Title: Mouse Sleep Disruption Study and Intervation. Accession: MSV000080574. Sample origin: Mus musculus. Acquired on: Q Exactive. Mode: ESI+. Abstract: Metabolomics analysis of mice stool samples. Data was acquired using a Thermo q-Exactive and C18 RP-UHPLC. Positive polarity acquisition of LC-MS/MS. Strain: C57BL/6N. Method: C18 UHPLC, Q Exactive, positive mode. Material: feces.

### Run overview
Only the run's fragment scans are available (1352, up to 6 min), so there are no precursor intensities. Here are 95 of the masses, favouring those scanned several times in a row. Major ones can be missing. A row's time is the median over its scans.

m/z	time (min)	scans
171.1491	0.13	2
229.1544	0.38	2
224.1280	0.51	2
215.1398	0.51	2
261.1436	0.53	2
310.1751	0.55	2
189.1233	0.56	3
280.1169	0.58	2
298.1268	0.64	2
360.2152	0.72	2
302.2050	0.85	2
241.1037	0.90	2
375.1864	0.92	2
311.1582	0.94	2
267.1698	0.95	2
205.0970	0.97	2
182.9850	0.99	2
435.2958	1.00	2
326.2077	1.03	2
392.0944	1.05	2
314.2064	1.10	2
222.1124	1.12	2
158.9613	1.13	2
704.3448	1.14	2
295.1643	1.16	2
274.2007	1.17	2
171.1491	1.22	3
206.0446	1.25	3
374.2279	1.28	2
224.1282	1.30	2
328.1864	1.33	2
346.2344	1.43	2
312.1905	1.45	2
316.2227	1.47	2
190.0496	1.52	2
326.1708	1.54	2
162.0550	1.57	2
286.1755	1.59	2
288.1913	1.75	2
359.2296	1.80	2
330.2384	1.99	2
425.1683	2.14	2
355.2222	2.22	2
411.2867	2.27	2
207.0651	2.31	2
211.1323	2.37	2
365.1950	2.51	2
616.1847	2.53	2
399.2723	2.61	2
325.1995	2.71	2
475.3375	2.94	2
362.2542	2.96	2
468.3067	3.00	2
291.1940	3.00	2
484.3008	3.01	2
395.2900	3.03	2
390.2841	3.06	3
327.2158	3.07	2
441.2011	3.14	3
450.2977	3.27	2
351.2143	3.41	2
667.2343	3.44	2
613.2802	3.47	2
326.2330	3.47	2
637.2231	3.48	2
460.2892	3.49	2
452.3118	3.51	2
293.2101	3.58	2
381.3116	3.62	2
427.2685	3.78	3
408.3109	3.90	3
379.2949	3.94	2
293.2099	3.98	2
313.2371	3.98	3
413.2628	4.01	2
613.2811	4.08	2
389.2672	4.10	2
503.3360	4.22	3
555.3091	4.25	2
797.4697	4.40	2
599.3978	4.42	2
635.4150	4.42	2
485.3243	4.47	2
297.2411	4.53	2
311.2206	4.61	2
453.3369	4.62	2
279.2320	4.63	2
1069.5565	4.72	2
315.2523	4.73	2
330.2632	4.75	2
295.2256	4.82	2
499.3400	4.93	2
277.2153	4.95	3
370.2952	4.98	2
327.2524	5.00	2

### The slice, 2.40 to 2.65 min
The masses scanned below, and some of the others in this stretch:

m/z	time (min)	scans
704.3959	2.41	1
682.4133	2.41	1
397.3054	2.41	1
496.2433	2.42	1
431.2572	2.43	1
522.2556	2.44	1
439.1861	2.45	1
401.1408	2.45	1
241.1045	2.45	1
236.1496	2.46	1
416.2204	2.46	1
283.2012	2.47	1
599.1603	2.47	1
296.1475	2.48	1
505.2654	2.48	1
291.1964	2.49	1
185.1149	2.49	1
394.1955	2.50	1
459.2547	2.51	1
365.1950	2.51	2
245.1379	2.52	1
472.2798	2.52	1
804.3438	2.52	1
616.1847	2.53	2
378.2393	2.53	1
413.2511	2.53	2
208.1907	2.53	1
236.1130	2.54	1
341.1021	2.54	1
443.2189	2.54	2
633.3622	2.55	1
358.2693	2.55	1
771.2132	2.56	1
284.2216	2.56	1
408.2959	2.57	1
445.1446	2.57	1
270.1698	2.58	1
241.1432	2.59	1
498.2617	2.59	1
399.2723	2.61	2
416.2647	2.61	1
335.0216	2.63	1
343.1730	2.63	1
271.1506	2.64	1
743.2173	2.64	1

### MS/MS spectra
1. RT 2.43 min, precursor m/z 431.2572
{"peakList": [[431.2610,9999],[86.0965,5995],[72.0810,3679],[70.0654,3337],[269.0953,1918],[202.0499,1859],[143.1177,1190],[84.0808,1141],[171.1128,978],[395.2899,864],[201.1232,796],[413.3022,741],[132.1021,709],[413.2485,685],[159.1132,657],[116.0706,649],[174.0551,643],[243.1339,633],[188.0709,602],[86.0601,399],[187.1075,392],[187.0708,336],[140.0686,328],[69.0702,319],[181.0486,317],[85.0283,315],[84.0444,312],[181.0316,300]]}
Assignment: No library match. Tentative formulas, best first: C21H39N2O5S+ 0.57. The first would be C21H38N2O5S as [M+H]+. Under C21H39N2O5S+: peaks explained: 413.2485 C21H37N2O4S+, 243.1339 C11H19N2O4+, 202.0499 C11H8NO3+, 201.1232 C9H17N2O3+, 188.0709 C11H10NO2+, 187.1075 C8H15N2O3+, 187.0708 C7H11N2O4+, 181.0486 C9H9O4+, 181.0316 C9H9O2S+, 174.0551 C10H8NO2+, 171.1128 C8H15N2O2+, 159.1132 C7H15N2O2+, 143.1177 C7H15N2O+, 132.1021 C6H14NO2+, 116.0706 C5H10NO2+, 86.0965 C5H12N+, 86.0601 C4H8NO+, 85.0283 C4H5O2+, 84.0808 C5H10N+, 84.0444 C4H6NO+, 72.0810 C4H10N+, 70.0654 C4H8N+, 69.0702 C5H9+. Precursor loses H2O to 413.2485.

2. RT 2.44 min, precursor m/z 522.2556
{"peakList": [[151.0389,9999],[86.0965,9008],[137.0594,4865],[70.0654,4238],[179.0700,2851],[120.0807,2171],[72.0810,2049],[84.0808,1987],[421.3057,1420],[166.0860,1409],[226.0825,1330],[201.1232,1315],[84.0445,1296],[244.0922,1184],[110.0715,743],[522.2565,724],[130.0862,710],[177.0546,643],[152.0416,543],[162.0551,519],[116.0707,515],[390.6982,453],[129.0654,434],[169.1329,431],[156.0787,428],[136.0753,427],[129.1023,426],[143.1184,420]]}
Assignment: Ion C24H36N5O8+, likely [M+H]+ of C24H35N5O8; structure open. This scan alone may not settle the call. Confidence 0.80.
Annotated peaks:
- 70.0654 = C4H8N+
- 72.0810 = C4H10N+
- 84.0445 = C4H6NO+
- 84.0808 = C5H10N+
- 86.0965 = C5H12N+
- 110.0715 = C5H8N3+
- 116.0707 = C5H10NO2+
- 120.0807 = C8H10N+
- 129.0654 = C5H9N2O2+
- 129.1023 = C6H13N2O+
- 130.0862 = C6H12NO2+
- 136.0753 = C8H10NO+
- 137.0594 = C8H9O2+
- 143.1184 = C7H15N2O+
- 151.0389 = C8H7O3+
- 162.0551 = C9H8NO2+
- 166.0860 = C9H12NO2+
- 169.1329 = C9H17N2O+
- 177.0546 = C10H9O3+
- 179.0700 = C10H11O3+
- 201.1232 = C9H17N2O3+
- 226.0825 = C9H12N3O4+
- 244.0922 = C9H14N3O5+
- 522.2565 = precursor
Chance of each structure for C24H35N5O8 [M+H]+:
- CC(C)CC(NC(=O)C(N)CCC(N)=O)C(=O)NC(CC(=O)O)C(=O)NC(Cc1ccccc1)C(=O)O (in silico), p=0.11
- CCC(C)C(NC(=O)C(N)CCC(N)=O)C(=O)NC(CC(=O)O)C(=O)NC(Cc1ccccc1)C(=O)O (in silico), p=0.03
- none of these, p=0.86

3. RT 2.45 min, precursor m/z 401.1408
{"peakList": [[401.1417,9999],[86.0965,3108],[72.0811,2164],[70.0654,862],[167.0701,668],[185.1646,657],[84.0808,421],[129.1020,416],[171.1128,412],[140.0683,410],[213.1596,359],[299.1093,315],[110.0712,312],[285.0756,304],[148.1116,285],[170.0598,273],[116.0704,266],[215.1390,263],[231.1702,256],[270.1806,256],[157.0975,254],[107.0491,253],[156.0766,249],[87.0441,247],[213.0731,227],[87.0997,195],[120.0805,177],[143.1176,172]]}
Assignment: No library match. Formula: undetermined. By mass alone: 148.1116 C10H14N+, 120.0805 C8H10N+, 116.0704 C5H10NO2+, 87.0441 C4H7O2+, 86.0965 C5H12N+, 84.0808 C5H10N+, 72.0811 C4H10N+, 70.0654 C4H8N+. Often a marker: 86.0965 (leucine or isoleucine immonium), 70.0654 (proline immonium); isomers are possible.

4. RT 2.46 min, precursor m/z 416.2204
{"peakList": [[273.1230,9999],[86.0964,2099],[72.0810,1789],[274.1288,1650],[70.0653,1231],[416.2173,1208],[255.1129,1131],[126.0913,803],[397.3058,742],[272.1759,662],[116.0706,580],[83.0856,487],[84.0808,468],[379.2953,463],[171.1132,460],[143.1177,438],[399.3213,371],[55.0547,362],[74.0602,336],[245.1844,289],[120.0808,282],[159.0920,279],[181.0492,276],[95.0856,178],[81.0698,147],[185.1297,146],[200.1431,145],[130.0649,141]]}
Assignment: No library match. Formula: undetermined. By mass alone: 116.0706 C5H10NO2+, 86.0964 C5H12N+, 72.0810 C4H10N+, 70.0653 C4H8N+. Often a marker: 86.0964 (leucine or isoleucine immonium); isomers are possible.

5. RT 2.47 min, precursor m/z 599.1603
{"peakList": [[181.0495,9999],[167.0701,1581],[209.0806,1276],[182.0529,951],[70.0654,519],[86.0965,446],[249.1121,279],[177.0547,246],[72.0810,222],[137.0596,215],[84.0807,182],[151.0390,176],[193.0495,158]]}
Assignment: Ion formula probably C26H31O16+. Confidence 0.53.
Annotated peaks:
- 167.0701 = C9H11O3+
- 181.0495 = C9H9O4+
- 209.0806 = C11H13O4+

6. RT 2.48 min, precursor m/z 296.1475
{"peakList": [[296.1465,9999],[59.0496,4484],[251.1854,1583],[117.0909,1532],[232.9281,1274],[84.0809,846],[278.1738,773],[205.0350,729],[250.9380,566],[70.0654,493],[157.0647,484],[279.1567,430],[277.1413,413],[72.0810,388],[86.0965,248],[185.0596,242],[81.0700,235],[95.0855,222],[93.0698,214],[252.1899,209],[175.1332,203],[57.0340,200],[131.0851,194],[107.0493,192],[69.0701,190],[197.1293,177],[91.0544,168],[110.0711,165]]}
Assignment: Ion formula probably C18H19N2O2+. The selected precursor is its M+1 isotope peak. Confidence 0.60.

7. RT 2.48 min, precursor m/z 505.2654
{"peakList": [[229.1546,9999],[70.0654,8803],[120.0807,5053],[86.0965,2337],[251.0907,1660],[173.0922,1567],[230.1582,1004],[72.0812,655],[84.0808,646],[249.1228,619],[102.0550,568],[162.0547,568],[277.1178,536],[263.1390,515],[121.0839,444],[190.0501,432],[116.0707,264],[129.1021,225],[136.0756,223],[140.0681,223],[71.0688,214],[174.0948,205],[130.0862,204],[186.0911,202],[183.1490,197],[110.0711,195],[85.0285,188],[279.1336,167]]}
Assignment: Ion C25H37N4O7+, likely [M+H]+ of C25H36N4O7; structure open. Confidence 0.79.
Annotated peaks:
- 70.0654 = C4H8N+
- 72.0812 = C4H10N+
- 84.0808 = C5H10N+
- 86.0965 = C5H12N+
- 102.0550 = C4H8NO2+
- 120.0807 = C8H10N+
- 162.0547 = C9H8NO2+
- 173.0922 = C7H13N2O3+
- 190.0501 = C10H8NO3+
- 229.1546 = C11H21N2O3+
- 249.1228 = C13H17N2O3+
- 251.0907 = C13H15O5+
- 263.1390 = C14H19N2O3+
- 277.1178 = C14H17N2O4+

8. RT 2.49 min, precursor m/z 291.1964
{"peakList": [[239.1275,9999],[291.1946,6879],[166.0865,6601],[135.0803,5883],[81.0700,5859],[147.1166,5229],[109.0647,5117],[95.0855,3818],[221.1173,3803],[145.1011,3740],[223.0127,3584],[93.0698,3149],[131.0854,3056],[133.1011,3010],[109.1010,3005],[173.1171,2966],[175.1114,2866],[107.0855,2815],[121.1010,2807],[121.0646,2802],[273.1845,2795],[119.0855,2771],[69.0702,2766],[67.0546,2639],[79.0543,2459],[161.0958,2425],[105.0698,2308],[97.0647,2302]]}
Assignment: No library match. Formula: undetermined. By mass alone: 147.1166 C11H15+, 145.1011 C11H13+, 133.1011 C10H13+, 131.0854 C10H11+, 121.1010 C9H13+, 119.0855 C9H11+, 109.1010 C8H13+, 107.0855 C8H11+, 105.0698 C8H9+, 95.0855 C7H11+, 93.0698 C7H9+, 81.0700 C6H9+, 79.0543 C6H7+, 69.0702 C5H9+, 67.0546 C5H7+.

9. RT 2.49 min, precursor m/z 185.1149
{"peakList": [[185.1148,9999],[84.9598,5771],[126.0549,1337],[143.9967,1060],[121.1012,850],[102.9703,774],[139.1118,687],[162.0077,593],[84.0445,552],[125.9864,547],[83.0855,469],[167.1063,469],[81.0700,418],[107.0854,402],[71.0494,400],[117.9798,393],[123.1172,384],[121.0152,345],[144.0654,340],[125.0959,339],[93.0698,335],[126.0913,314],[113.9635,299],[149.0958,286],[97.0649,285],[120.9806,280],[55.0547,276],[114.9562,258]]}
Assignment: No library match. Formula: undetermined.

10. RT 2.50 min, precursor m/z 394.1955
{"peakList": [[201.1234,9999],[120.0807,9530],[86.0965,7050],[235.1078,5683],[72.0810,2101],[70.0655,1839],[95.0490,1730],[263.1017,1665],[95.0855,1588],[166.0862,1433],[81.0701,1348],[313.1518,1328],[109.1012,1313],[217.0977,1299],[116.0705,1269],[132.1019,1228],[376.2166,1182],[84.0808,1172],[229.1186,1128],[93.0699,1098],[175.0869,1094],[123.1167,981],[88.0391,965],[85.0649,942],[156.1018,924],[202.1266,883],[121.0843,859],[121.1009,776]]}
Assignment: Ion C19H28N3O6+, likely [M+H]+ of C19H27N3O6; structure open. Confidence 0.95. Class: Polypeptides.
Annotated peaks:
- 70.0655 = C4H8N+
- 72.0810 = C4H10N+
- 81.0701 = C6H9+
- 84.0808 = C5H10N+
- 85.0649 = C5H9O+
- 86.0965 = C5H12N+
- 88.0391 = C3H6NO2+
- 93.0699 = C7H9+
- 95.0490 = C6H7O+
- 95.0855 = C7H11+
- 109.1012 = C8H13+
- 116.0705 = C5H10NO2+
- 120.0807 = C8H10N+
- 121.1009 = C9H13+
- 123.1167 = C9H15+
- 132.1019 = C6H14NO2+
- 156.1018 = C8H14NO2+
- 166.0862 = C9H12NO2+
- 175.0869 = C10H11N2O+
- 201.1234 = C9H17N2O3+ loss of C10H11NO3
- 217.0977 = C12H13N2O2+ loss of C7H15NO4
- 229.1186 = C10H17N2O4+ loss of C9H11NO2
- 235.1078 = C12H15N2O3+ loss of C7H13NO3
- 263.1017 = C13H15N2O4+ loss of C6H13NO2
- 313.1518 = C15H23NO6+•
Chance of each structure for C19H27N3O6 [M+H]+:
- Asp-Phe-Ile, CCC(C)C(NC(=O)C(Cc1ccccc1)NC(=O)C(N)CC(=O)O)C(=O)O, p=0.17
- Asp-Ile-Phe, CCC(C)C(NC(=O)C(N)CC(=O)O)C(=O)NC(Cc1ccccc1)C(=O)O, p=0.04
- none of these, p=0.79

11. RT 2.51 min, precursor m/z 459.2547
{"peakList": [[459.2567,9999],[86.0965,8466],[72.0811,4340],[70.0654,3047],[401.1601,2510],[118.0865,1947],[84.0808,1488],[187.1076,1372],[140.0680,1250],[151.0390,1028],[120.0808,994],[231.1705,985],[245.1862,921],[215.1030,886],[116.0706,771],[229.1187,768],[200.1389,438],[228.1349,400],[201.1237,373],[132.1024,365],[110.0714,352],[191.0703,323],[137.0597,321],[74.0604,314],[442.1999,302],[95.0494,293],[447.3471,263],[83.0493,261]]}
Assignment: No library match. Formula: undetermined. By mass alone: 120.0808 C8H10N+, 118.0865 C5H12NO2+, 116.0706 C5H10NO2+, 86.0965 C5H12N+, 84.0808 C5H10N+, 72.0811 C4H10N+, 70.0654 C4H8N+. Often a marker: 86.0965 (leucine or isoleucine immonium), 84.0808 (lysine or pipecolate immonium), 70.0654 (proline immonium); isomers are possible.

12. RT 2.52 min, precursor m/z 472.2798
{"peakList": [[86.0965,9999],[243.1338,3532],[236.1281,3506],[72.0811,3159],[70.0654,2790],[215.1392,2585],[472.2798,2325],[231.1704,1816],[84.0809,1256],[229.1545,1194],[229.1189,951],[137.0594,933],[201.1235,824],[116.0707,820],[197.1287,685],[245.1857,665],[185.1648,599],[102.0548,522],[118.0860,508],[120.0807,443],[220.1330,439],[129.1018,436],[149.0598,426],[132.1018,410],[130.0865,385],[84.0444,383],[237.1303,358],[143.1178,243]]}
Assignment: Ion formula probably C26H38N3O5+. Confidence 0.87. Class: Phenols. This scan alone may not settle the call.
Annotated peaks:
- 70.0654 = C4H8N+
- 72.0811 = C4H10N+
- 84.0809 = C5H10N+
- 86.0965 = C5H12N+
- 102.0548 = C4H8NO2+
- 116.0707 = C5H10NO2+
- 118.0860 = C5H12NO2+
- 120.0807 = C8H10N+
- 129.1018 = C6H13N2O+
- 132.1018 = C6H14NO2+
- 137.0594 = C8H9O2+
- 149.0598 = C9H9O2+
- 185.1648 = C10H21N2O+
- 197.1287 = C10H17N2O2+
- 201.1235 = C9H17N2O3+
- 215.1392 = C10H19N2O3+
- 220.1330 = C13H18NO2+
- 229.1189 = C10H17N2O4+
- 229.1545 = C11H21N2O3+
- 231.1704 = C11H23N2O3+
- 236.1281 = C13H18NO3+
- 243.1338 = C11H19N2O4+
- 245.1857 = C12H25N2O3+
- 472.2798 = precursor

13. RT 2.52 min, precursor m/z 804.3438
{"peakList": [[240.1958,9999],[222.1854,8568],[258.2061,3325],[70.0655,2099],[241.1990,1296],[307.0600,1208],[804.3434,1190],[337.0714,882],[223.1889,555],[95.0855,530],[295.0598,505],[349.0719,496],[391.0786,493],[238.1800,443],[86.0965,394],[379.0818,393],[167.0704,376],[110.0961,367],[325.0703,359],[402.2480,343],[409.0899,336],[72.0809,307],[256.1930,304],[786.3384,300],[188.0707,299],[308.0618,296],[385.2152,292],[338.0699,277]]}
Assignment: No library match. Formula: undetermined. By mass alone: 95.0855 C7H11+, 70.0655 C4H8N+. Often a marker: 70.0655 (proline immonium); isomers are possible.

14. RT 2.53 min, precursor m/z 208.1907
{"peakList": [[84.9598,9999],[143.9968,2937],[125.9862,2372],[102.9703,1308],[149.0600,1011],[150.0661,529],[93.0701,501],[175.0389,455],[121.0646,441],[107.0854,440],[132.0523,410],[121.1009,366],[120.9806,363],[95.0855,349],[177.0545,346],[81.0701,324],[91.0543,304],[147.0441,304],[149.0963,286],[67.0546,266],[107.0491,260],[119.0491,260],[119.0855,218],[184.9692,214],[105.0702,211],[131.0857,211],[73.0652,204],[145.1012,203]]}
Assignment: Ion formula probably C10H26NO3+. The call may need more than this one scan. Some main peaks are unassigned, so the spectrum may be mixed.

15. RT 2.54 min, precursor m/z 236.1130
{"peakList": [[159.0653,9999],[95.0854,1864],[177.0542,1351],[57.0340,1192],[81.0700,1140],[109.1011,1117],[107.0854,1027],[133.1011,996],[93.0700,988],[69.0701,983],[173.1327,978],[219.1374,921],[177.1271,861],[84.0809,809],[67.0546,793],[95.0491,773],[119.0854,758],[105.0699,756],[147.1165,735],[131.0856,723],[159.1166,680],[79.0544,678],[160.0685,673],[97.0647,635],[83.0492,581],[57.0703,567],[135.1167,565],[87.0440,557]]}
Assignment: Ion formula probably C9H18NO6+. The call may need more than this one scan. Confidence 0.64.
Annotated peaks:
- 57.0340 = C3H5O+ loss of C6H13NO5
- 57.0703 = C4H9+ loss of C5H9NO6
- 67.0546 = C5H7+ loss of C4H11NO6
- 69.0701 = C5H9+ loss of C4H9NO6
- 79.0544 = C6H7+
- 81.0700 = C6H9+ loss of C3H9NO6
- 83.0492 = C5H7O+ loss of C4H11NO5
- 87.0440 = C4H7O2+ loss of C5H11NO4
- 93.0700 = C7H9+
- 95.0491 = C6H7O+
- 95.0854 = C7H11+ loss of C2H7NO6
- 97.0647 = C6H9O+ loss of C3H9NO5
- 105.0699 = C8H9+
- 107.0854 = C8H11+
- 109.1011 = C8H13+ loss of CH5NO6
- 159.0653 = C7H11O4+ loss of C2H7NO2
Chance of each structure for C9H14O6 [M+NH4]+:
- triacetin, CC(=O)OCC(COC(C)=O)OC(C)=O, p=0.40
- 1,1-diacetyloxypropan-2-yl acetate, CC(=O)OC(C)C(OC(C)=O)OC(C)=O, p=0.05
- none of these, p=0.55

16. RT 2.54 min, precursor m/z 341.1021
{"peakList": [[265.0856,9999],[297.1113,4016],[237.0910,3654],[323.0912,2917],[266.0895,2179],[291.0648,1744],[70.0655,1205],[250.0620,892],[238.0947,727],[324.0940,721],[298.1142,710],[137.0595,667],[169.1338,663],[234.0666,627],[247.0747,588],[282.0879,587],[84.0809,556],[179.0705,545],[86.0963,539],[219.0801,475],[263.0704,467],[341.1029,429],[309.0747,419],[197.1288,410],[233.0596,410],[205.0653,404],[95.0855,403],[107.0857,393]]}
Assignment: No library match. Tentative formulas, best first: C12H17N6O4S+ 0.40. Precursor loses H2O to 323.0912, CO2 to 297.1113. By mass alone: 169.1338 C9H17N2O+, 86.0963 C5H12N+, 84.0809 C5H10N+, 70.0655 C4H8N+.

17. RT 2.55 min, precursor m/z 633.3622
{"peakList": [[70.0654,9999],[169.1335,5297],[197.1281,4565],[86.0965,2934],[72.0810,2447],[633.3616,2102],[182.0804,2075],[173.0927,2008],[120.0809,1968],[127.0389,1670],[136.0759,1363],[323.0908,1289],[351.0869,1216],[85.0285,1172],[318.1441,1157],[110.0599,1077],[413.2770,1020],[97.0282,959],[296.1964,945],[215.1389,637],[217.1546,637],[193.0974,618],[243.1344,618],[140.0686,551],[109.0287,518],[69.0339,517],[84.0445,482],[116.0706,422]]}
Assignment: Ion C31H49N6O8+, likely [M+H]+ of C31H48N6O8; structure open. Confidence 0.86. Class: Polypeptides.
Annotated peaks:
- 69.0339 = C4H5O+
- 70.0654 = C4H8N+
- 72.0810 = C4H10N+
- 84.0445 = C4H6NO+
- 85.0285 = C4H5O2+
- 86.0965 = C5H12N+
- 97.0282 = C5H5O2+
- 109.0287 = C6H5O2+
- 110.0599 = C6H8NO+
- 116.0706 = C5H10NO2+
- 120.0809 = C8H10N+
- 127.0389 = C6H7O3+
- 136.0759 = C8H10NO+
- 169.1335 = C9H17N2O+
- 173.0927 = C7H13N2O3+
- 182.0804 = C9H12NO3+
- 193.0974 = C10H13N2O2+
- 197.1281 = C10H17N2O2+
- 215.1389 = C10H19N2O3+
- 217.1546 = C10H21N2O3+
- 296.1964 = C15H26N3O3+
- 318.1441 = C16H20N3O4+
- 633.3616 = precursor
Chance of each structure for C31H48N6O8 [M+H]+:
- CC(C)C(NC(=O)C(NC(=O)C(NC(=O)C1CCCN1C(=O)C(Cc1ccc(O)cc1)NC(=O)CN)C(C)C)C(C)C)C(=O)O (in silico), p=0.22
- none of these, p=0.78

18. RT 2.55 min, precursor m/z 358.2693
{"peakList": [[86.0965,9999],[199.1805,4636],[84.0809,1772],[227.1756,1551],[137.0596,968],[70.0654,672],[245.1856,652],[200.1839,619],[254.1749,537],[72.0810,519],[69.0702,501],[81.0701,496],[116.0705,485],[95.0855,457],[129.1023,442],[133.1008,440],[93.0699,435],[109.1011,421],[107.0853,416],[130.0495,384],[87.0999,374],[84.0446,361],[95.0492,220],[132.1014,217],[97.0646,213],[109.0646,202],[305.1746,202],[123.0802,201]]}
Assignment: Ion C18H36N3O4+, likely [M+H]+ of C18H35N3O4; structure open. Confidence 0.94.
Annotated peaks:
- 69.0702 = C5H9+
- 70.0654 = C4H8N+
- 72.0810 = C4H10N+
- 81.0701 = C6H9+
- 84.0809 = C5H10N+
- 86.0965 = C5H12N+
- 93.0699 = C7H9+
- 95.0855 = C7H11+
- 107.0853 = C8H11+
- 109.1011 = C8H13+
- 116.0705 = C5H10NO2+
- 129.1023 = C6H13N2O+
- 133.1008 = C10H13+
- 137.0596 = C8H9O2+
- 199.1805 = C11H23N2O+ loss of C7H13NO3
- 227.1756 = C12H23N2O2+ loss of C6H13NO2
- 245.1856 = C12H25N2O3+ loss of C6H11NO
- 254.1749 = C14H24NO3+ loss of C4H12N2O
Chance of each structure for C18H35N3O4 [M+H]+:
- Leu-leu-leu, CC(C)CC(N)C(=O)NC(CC(C)C)C(=O)NC(CC(C)C)C(=O)O, p=0.15
- Ile-Ile-Ile, CCC(C)C(N)C(=O)NC(C(=O)NC(C(=O)O)C(C)CC)C(C)CC, p=0.04
- none of these, p=0.81

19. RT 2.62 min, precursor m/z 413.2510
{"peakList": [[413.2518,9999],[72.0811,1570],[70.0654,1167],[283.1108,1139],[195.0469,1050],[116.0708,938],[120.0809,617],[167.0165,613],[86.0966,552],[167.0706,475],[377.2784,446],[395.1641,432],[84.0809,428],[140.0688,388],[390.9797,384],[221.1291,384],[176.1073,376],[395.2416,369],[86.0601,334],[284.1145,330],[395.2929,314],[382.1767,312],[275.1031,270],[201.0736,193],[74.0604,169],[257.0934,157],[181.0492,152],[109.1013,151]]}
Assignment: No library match. Formula: undetermined. Precursor loses H2O to 395.2416. By mass alone: 120.0809 C8H10N+, 116.0708 C5H10NO2+, 109.1013 C8H13+, 86.0966 C5H12N+, 86.0601 C4H8NO+, 84.0809 C5H10N+, 74.0604 C3H8NO+, 72.0811 C4H10N+, 70.0654 C4H8N+. Often a marker: 120.0809 (phenylalanine immonium), 86.0966 (leucine or isoleucine immonium), 84.0809 (lysine or pipecolate immonium); isomers are possible.

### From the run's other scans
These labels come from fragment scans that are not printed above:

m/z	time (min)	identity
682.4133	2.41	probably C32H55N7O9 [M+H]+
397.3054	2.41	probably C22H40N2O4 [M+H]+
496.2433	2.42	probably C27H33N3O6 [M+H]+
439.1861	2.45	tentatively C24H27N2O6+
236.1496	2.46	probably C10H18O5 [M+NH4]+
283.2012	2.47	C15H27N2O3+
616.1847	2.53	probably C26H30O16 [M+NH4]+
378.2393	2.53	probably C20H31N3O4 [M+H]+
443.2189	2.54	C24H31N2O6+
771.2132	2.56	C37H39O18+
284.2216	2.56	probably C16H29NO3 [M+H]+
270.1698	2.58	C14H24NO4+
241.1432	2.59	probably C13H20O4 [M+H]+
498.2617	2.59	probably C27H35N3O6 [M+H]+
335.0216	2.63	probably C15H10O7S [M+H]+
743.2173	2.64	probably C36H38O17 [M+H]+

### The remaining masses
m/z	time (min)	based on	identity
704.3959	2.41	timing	probably [M+Na]+ of the molecule that gives 682.4133 (C32H55N7O9)
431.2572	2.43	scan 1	unassigned
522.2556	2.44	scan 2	probably C24H35N5O8 [M+H]+
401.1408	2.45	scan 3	unassigned
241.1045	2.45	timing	probably [M+Na]+ of the molecule that gives 236.1496 (C10H18O5)
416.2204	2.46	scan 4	unassigned
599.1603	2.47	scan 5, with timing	probably [M+H]+ of the molecule that gives 616.1847 (C26H30O16)
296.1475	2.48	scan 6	perhaps an isotope peak of C18H19N2O2+
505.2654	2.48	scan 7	probably C25H36N4O7 [M+H]+
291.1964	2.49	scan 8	unassigned
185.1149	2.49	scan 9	unassigned
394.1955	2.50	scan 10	probably C19H27N3O6 [M+H]+
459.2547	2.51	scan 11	unassigned
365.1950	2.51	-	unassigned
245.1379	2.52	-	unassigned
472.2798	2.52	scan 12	tentatively C26H38N3O5+
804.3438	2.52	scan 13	unassigned
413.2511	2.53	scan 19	unassigned
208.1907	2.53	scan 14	tentatively C10H26NO3+ (the spectrum may be mixed)
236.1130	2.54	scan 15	tentatively C9H18NO6+
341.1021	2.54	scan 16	unassigned
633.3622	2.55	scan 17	probably C31H48N6O8 [M+H]+
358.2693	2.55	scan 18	probably C18H35N3O4 [M+H]+
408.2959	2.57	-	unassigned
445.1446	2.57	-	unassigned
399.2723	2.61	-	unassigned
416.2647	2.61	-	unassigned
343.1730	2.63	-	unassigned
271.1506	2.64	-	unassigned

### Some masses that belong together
- At 2.41 min, 2 masses probably come from one molecule, C32H55N7O9: 682.4133 [M+H]+ and 704.3959 [M+Na]+.
- At 2.46 min, 2 masses probably come from one molecule, C10H18O5: 236.1496 [M+NH4]+ and 241.1045 [M+Na]+.
- At 2.53 min, 2 masses probably come from one molecule, C26H30O16: 616.1847 [M+NH4]+ and 599.1603 [M+H]+.